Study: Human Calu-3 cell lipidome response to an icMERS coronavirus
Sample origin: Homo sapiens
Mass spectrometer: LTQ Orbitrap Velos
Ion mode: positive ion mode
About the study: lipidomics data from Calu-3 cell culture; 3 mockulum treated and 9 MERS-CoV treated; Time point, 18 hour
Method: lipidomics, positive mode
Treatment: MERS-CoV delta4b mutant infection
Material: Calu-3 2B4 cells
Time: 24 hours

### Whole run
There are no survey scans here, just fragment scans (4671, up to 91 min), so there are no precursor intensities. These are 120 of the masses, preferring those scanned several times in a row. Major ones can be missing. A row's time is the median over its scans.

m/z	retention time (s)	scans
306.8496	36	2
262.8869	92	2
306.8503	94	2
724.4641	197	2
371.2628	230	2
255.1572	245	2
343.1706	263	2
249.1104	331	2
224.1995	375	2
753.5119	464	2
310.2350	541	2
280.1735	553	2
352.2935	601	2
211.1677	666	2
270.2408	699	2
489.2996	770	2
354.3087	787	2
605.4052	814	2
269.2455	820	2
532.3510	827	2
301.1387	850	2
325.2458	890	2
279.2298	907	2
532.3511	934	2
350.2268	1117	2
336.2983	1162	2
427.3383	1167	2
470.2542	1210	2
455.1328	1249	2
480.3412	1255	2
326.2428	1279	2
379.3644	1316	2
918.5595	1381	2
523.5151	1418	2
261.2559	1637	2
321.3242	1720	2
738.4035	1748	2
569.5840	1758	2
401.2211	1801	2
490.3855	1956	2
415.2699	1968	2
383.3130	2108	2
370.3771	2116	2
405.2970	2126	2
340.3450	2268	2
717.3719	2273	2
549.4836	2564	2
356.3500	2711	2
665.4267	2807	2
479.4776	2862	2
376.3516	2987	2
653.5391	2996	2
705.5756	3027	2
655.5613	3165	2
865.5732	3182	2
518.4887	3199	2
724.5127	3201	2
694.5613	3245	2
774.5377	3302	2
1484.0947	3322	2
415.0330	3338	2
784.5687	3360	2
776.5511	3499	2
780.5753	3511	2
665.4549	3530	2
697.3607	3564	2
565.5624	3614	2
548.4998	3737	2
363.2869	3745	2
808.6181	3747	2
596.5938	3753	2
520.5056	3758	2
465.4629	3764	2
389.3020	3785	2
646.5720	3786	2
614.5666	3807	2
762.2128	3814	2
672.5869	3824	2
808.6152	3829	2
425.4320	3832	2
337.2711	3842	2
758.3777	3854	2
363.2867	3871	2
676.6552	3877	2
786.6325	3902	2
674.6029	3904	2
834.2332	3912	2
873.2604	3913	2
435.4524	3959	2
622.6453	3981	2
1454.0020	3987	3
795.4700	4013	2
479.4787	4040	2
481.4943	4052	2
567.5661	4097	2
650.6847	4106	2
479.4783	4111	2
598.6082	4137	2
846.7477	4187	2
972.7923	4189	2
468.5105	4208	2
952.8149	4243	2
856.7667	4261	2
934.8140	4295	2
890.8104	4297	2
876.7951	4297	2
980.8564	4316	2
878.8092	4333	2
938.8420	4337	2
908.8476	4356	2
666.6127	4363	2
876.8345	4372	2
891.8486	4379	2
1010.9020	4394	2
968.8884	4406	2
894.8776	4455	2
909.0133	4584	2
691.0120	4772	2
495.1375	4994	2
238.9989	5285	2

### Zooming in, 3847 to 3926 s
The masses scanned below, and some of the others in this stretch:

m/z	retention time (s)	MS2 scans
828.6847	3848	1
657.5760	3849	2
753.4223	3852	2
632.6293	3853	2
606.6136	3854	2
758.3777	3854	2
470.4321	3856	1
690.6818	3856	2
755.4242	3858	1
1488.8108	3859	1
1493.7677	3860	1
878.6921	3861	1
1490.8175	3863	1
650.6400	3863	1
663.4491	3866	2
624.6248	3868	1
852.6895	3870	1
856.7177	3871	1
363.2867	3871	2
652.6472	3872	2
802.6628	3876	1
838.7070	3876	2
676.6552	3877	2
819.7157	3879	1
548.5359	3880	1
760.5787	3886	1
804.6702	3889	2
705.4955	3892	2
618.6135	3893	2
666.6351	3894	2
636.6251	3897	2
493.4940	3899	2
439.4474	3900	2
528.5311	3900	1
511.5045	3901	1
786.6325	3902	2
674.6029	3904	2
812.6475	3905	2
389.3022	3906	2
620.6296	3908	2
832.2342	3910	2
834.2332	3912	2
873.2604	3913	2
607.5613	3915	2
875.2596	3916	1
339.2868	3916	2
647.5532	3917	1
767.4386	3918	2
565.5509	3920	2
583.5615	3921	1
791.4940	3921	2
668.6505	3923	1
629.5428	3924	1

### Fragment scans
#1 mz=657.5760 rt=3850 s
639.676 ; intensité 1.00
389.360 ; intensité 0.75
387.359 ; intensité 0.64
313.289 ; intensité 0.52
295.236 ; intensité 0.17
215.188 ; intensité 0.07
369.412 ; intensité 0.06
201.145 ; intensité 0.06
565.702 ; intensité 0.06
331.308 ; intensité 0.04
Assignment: Ion formula C43H77O4+; adduct and structure open. This scan alone may not settle the call.

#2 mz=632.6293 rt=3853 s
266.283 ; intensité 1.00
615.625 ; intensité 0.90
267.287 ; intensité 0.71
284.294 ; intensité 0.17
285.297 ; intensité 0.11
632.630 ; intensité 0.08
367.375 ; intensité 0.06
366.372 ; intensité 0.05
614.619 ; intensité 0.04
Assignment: Likely formula C42H81NO2 ([M+H]+, ion C42H82NO2+). Some main peaks are unassigned, so the spectrum may be mixed.

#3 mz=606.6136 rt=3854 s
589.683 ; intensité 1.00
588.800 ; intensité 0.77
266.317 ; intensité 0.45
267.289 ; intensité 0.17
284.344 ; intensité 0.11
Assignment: Ion formula C40H80NO2+; adduct and structure open. This scan alone may not settle the call. Some main peaks are unassigned, so the spectrum may be mixed.

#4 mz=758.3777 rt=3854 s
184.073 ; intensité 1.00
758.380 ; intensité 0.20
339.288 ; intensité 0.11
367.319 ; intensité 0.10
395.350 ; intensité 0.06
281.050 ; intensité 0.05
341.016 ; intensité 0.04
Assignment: Formula only (level 4): C41H49F2N7O5, [M+H]+.
Peak assignments:
  m/z 339.288 C21H39O3+
  m/z 758.380 C41H50F2N7O5+ (precursor)

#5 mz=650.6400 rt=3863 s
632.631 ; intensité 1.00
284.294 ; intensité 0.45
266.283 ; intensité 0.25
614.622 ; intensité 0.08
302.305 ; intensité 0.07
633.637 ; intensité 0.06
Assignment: A weak lead: Cer 42:1;O2, C42H83NO3, [M+H]+.
Peak assignments:
  m/z 266.283 C18H36N+
  m/z 284.294 C18H38NO+
  m/z 302.305 C18H40NO2+
  m/z 614.622 C42H80NO+ loss of 2 H2O
  m/z 632.631 C42H82NO2+ loss of H2O

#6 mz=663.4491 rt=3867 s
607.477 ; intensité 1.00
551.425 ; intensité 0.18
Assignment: Ion formula C42H64O4P+; adduct and structure open. This scan alone may not settle the call.

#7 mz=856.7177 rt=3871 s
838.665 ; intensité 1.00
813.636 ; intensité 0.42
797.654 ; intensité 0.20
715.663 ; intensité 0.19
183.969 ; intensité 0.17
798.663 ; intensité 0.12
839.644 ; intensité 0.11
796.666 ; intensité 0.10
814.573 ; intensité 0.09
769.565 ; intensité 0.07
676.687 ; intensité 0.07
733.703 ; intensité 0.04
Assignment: Tentative composition C50H98NO9+. This scan alone may not settle the call. Some main peaks are unassigned, so the spectrum may be mixed.

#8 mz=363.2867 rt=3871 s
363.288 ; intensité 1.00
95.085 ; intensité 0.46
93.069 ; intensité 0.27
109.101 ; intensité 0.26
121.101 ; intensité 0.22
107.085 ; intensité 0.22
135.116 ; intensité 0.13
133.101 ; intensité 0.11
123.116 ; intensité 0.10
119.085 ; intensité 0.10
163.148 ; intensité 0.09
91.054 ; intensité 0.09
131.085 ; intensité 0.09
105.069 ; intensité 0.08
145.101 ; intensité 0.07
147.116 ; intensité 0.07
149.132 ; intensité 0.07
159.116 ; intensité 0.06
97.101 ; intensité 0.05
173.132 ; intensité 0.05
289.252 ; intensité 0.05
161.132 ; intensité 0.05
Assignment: Lipid MG 20:3 (C23H40O4, [M+H-H2O]+); chains and positions are not fixed.
Peak assignments:
  m/z 91.054 C7H7+
  m/z 93.069 C7H9+
  m/z 95.085 C7H11+
  m/z 97.101 C7H13+
  m/z 105.069 C8H9+
  m/z 107.085 C8H11+
  m/z 109.101 C8H13+
  m/z 119.085 C9H11+
  m/z 121.101 C9H13+
  m/z 123.116 C9H15+
  m/z 131.085 C10H11+
  m/z 133.101 C10H13+
  m/z 135.116 C10H15+
  m/z 145.101 C11H13+
  m/z 147.116 C11H15+
  m/z 149.132 C11H17+
  m/z 159.116 C12H15+
  m/z 161.132 C12H17+
  m/z 163.148 C12H19+
  m/z 173.132 C13H17+
  m/z 289.252 C20H33O+ loss of C3H6O2
  m/z 363.288 C23H39O3+ (precursor)

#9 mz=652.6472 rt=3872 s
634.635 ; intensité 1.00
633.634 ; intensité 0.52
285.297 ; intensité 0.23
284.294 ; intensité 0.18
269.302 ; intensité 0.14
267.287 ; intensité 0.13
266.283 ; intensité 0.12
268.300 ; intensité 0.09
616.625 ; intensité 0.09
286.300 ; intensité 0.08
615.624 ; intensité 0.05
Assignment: Tentative composition C42H84NO3+. What was isolated is the M+2 isotope of that ion.

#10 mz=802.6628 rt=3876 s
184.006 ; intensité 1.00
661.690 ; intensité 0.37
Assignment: Tentative composition C46H93NO7P+. This scan alone may not settle the call.

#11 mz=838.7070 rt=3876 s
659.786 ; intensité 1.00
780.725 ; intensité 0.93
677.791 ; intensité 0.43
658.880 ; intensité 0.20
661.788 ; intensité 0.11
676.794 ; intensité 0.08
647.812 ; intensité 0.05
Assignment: Ion formula C50H96NO8+; adduct and structure open. This scan alone may not settle the call. Some main peaks are unassigned, so the spectrum may be mixed.

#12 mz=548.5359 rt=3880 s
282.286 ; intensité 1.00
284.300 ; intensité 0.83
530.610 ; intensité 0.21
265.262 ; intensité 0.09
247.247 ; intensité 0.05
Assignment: Ion formula C36H70NO2+; adduct and structure open. This scan alone may not settle the call. Some main peaks are unassigned, so the spectrum may be mixed.

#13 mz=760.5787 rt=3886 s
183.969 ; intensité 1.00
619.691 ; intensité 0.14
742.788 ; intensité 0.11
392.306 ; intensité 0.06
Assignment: Tentative composition C42H83NO8P+. This scan alone may not settle the call. Some main peaks are unassigned, so the spectrum may be mixed.

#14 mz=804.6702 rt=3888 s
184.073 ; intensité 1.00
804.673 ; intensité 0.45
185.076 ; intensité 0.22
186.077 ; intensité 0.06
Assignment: A weak lead: PC O-38:1, C46H92NO7P, [M+H]+. What was isolated is the M+2 isotope of that ion.

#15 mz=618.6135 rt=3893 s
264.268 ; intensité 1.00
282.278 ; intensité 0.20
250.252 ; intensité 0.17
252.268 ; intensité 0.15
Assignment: ceramide; Cer 18:1;O2/23:0; C41H81NO3; [M+H-H2O]+.
Peak assignments:
  m/z 250.252 C17H32N+
  m/z 252.268 C17H34N+
  m/z 264.268 C18H34N+
  m/z 282.278 C18H36NO+

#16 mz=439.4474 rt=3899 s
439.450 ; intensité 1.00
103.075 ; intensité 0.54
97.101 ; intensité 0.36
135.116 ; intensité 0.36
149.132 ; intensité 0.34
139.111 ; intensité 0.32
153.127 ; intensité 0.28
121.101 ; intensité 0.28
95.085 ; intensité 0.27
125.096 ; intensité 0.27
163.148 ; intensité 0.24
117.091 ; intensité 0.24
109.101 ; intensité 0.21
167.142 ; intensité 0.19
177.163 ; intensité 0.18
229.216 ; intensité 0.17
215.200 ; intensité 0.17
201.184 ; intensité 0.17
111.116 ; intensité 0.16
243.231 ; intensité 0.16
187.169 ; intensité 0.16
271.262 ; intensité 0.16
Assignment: Ion formula C29H59O2+; adduct and structure open.
Peak assignments:
  m/z 95.085 C7H11+
  m/z 97.101 C7H13+
  m/z 103.075 C5H11O2+
  m/z 109.101 C8H13+
  m/z 111.116 C8H15+
  m/z 117.091 C6H13O2+
  m/z 121.101 C9H13+
  m/z 125.096 C8H13O+
  m/z 135.116 C10H15+
  m/z 139.111 C9H15O+
  m/z 149.132 C11H17+
  m/z 153.127 C10H17O+
  m/z 163.148 C12H19+
  m/z 167.142 C11H19O+
  m/z 177.163 C13H21+
  m/z 187.169 C11H23O2+
  m/z 201.184 C12H25O2+
  m/z 215.200 C13H27O2+
  m/z 229.216 C14H29O2+
  m/z 243.231 C15H31O2+
  m/z 271.262 C17H35O2+
  m/z 439.450 C29H59O2+ (precursor)

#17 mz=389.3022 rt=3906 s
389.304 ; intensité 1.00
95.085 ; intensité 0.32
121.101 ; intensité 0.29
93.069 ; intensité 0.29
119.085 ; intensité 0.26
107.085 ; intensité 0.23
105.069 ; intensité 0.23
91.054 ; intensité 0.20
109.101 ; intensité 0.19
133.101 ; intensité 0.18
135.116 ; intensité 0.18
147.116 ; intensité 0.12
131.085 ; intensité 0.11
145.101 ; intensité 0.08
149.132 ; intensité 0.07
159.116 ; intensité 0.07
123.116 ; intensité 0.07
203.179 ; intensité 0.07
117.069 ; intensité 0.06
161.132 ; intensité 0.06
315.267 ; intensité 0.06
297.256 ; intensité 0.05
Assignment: Ion formula C25H41O3+; adduct and structure open.
Peak assignments:
  m/z 91.054 C7H7+
  m/z 93.069 C7H9+
  m/z 95.085 C7H11+
  m/z 105.069 C8H9+
  m/z 107.085 C8H11+
  m/z 109.101 C8H13+
  m/z 117.069 C9H9+
  m/z 119.085 C9H11+
  m/z 121.101 C9H13+
  m/z 123.116 C9H15+
  m/z 131.085 C10H11+
  m/z 133.101 C10H13+
  m/z 135.116 C10H15+
  m/z 145.101 C11H13+
  m/z 147.116 C11H15+
  m/z 149.132 C11H17+
  m/z 159.116 C12H15+
  m/z 161.132 C12H17+
  m/z 203.179 C15H23+
  m/z 297.256 C22H33+ loss of C3H8O3
  m/z 315.267 C22H35O+ loss of C3H6O2
  m/z 389.304 C25H41O3+ (precursor)

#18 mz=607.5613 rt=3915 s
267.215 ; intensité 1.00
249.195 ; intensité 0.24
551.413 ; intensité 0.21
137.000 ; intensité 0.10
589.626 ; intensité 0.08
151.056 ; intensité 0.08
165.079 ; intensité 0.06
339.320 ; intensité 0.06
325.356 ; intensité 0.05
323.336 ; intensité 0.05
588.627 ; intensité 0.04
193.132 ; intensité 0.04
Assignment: Ion formula C39H75O4+; adduct and structure open. This scan alone may not settle the call.

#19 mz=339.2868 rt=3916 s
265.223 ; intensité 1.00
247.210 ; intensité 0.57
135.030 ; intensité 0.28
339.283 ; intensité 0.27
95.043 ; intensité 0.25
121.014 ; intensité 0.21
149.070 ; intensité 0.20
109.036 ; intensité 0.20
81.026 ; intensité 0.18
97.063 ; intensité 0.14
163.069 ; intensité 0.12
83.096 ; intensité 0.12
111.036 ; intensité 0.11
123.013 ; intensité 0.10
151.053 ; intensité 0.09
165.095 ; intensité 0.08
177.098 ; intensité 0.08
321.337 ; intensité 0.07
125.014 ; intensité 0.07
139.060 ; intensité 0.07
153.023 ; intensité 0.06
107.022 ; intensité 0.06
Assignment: Ion formula C21H39O3+; adduct and structure open. This scan alone may not settle the call. Some main peaks are unassigned, so the spectrum may be mixed.

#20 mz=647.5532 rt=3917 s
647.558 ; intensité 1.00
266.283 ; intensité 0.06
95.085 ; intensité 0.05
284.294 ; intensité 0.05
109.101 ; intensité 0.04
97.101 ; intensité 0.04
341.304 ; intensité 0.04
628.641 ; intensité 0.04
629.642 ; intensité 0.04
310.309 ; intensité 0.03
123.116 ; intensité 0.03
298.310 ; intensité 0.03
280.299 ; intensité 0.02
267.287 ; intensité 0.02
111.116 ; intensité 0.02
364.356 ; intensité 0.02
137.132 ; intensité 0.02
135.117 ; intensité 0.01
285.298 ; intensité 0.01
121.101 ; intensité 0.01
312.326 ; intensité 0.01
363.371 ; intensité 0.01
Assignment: Likely formula C39H76O5 ([M+Na]+, ion C39H76NaO5+).

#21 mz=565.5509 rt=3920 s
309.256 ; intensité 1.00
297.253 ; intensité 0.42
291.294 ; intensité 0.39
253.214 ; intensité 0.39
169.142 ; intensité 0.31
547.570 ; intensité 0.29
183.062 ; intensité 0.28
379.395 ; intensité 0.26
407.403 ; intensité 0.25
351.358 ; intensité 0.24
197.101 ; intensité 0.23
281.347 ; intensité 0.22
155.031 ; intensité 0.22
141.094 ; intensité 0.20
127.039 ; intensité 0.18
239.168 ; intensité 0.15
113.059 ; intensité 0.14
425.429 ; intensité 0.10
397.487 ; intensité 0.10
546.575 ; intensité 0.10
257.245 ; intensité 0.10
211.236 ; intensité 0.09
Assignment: Tentative composition C37H73O3+. This ion alone may not settle the call.

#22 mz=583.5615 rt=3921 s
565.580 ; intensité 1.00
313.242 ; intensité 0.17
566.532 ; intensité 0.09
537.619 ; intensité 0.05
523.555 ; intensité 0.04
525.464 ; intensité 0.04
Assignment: Tentative composition C37H75O4+. This scan alone may not settle the call.

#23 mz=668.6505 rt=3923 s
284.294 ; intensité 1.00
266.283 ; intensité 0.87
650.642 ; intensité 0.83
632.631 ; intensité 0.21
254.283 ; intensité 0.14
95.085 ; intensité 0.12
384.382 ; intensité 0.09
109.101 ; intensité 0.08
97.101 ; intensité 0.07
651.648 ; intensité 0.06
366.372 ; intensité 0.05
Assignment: Likely formula C42H85NO4 ([M+H]+, ion C42H86NO4+).
Peak assignments:
  m/z 95.085 C7H11+
  m/z 97.101 C7H13+
  m/z 109.101 C8H13+
  m/z 254.283 C17H36N+
  m/z 266.283 C18H36N+
  m/z 284.294 C18H38NO+
  m/z 366.372 C24H48NO+
  m/z 384.382 C24H50NO2+
  m/z 632.631 C42H82NO2+ loss of 2 H2O
  m/z 650.642 C42H84NO3+ loss of H2O

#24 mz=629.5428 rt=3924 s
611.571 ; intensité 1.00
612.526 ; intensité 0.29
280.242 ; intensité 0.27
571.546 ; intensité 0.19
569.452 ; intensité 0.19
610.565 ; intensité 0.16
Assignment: Reads as inorganic or metal-containing ion.

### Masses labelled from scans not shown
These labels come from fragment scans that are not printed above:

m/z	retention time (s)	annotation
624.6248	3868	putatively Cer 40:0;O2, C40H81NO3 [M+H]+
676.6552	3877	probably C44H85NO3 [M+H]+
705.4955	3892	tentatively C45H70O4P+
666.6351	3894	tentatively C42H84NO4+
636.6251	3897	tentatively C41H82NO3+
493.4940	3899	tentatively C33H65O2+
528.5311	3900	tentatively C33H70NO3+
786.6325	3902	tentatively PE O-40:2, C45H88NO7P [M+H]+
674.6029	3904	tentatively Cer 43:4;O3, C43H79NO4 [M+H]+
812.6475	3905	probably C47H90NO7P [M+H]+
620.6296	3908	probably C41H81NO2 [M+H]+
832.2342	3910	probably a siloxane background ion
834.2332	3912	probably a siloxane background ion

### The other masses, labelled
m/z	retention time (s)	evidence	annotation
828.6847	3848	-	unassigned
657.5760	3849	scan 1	probably C43H77O4+
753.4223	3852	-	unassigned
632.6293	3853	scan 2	probably C42H81NO2 [M+H]+ (the spectrum may be mixed)
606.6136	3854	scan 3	probably C40H80NO2+ (the spectrum may be mixed)
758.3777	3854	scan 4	probably C41H49F2N7O5 [M+H]+
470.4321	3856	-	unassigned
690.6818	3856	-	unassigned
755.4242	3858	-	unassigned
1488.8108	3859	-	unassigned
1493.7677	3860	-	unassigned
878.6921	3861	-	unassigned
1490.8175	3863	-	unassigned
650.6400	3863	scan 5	tentatively Cer 42:1;O2, C42H83NO3 [M+H]+
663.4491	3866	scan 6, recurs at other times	probably C42H64O4P+ (perhaps background, or a peak's tail)
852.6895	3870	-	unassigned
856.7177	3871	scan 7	tentatively C50H98NO9+ (the spectrum may be mixed)
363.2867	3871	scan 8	MG 20:3, C23H40O4 [M+H-H2O]+
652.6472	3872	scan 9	perhaps an isotope peak of C42H84NO3+
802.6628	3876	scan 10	tentatively C46H93NO7P+
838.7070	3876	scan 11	probably C50H96NO8+ (the spectrum may be mixed)
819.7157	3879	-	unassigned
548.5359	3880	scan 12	probably C36H70NO2+ (the spectrum may be mixed)
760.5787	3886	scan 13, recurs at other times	tentatively C42H83NO8P+ (the spectrum may be mixed) (perhaps background, or a peak's tail)
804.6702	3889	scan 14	perhaps an isotope peak of C46H93NO7P+
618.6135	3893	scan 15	Cer 18:1;O2/23:0, C41H81NO3 [M+H-H2O]+
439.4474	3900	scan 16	C29H59O2+
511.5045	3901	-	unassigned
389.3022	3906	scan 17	C25H41O3+
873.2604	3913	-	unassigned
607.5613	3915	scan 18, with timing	probably [M+H-H2O]+ of the molecule that gives 647.5532 (C39H76O5)
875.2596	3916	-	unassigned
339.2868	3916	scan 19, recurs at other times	probably C21H39O3+ (the spectrum may be mixed) (perhaps background, or a peak's tail)
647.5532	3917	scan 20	probably C39H76O5 [M+Na]+
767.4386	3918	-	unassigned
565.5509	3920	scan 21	tentatively C37H73O3+
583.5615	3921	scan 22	tentatively C37H75O4+
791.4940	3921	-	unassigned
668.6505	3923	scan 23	probably C42H85NO4 [M+H]+
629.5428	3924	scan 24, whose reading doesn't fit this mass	unassigned

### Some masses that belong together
- At 3917 s, 2 masses probably come from one molecule, C39H76O5: 647.5532 [M+Na]+ and 607.5613 [M+H-H2O]+.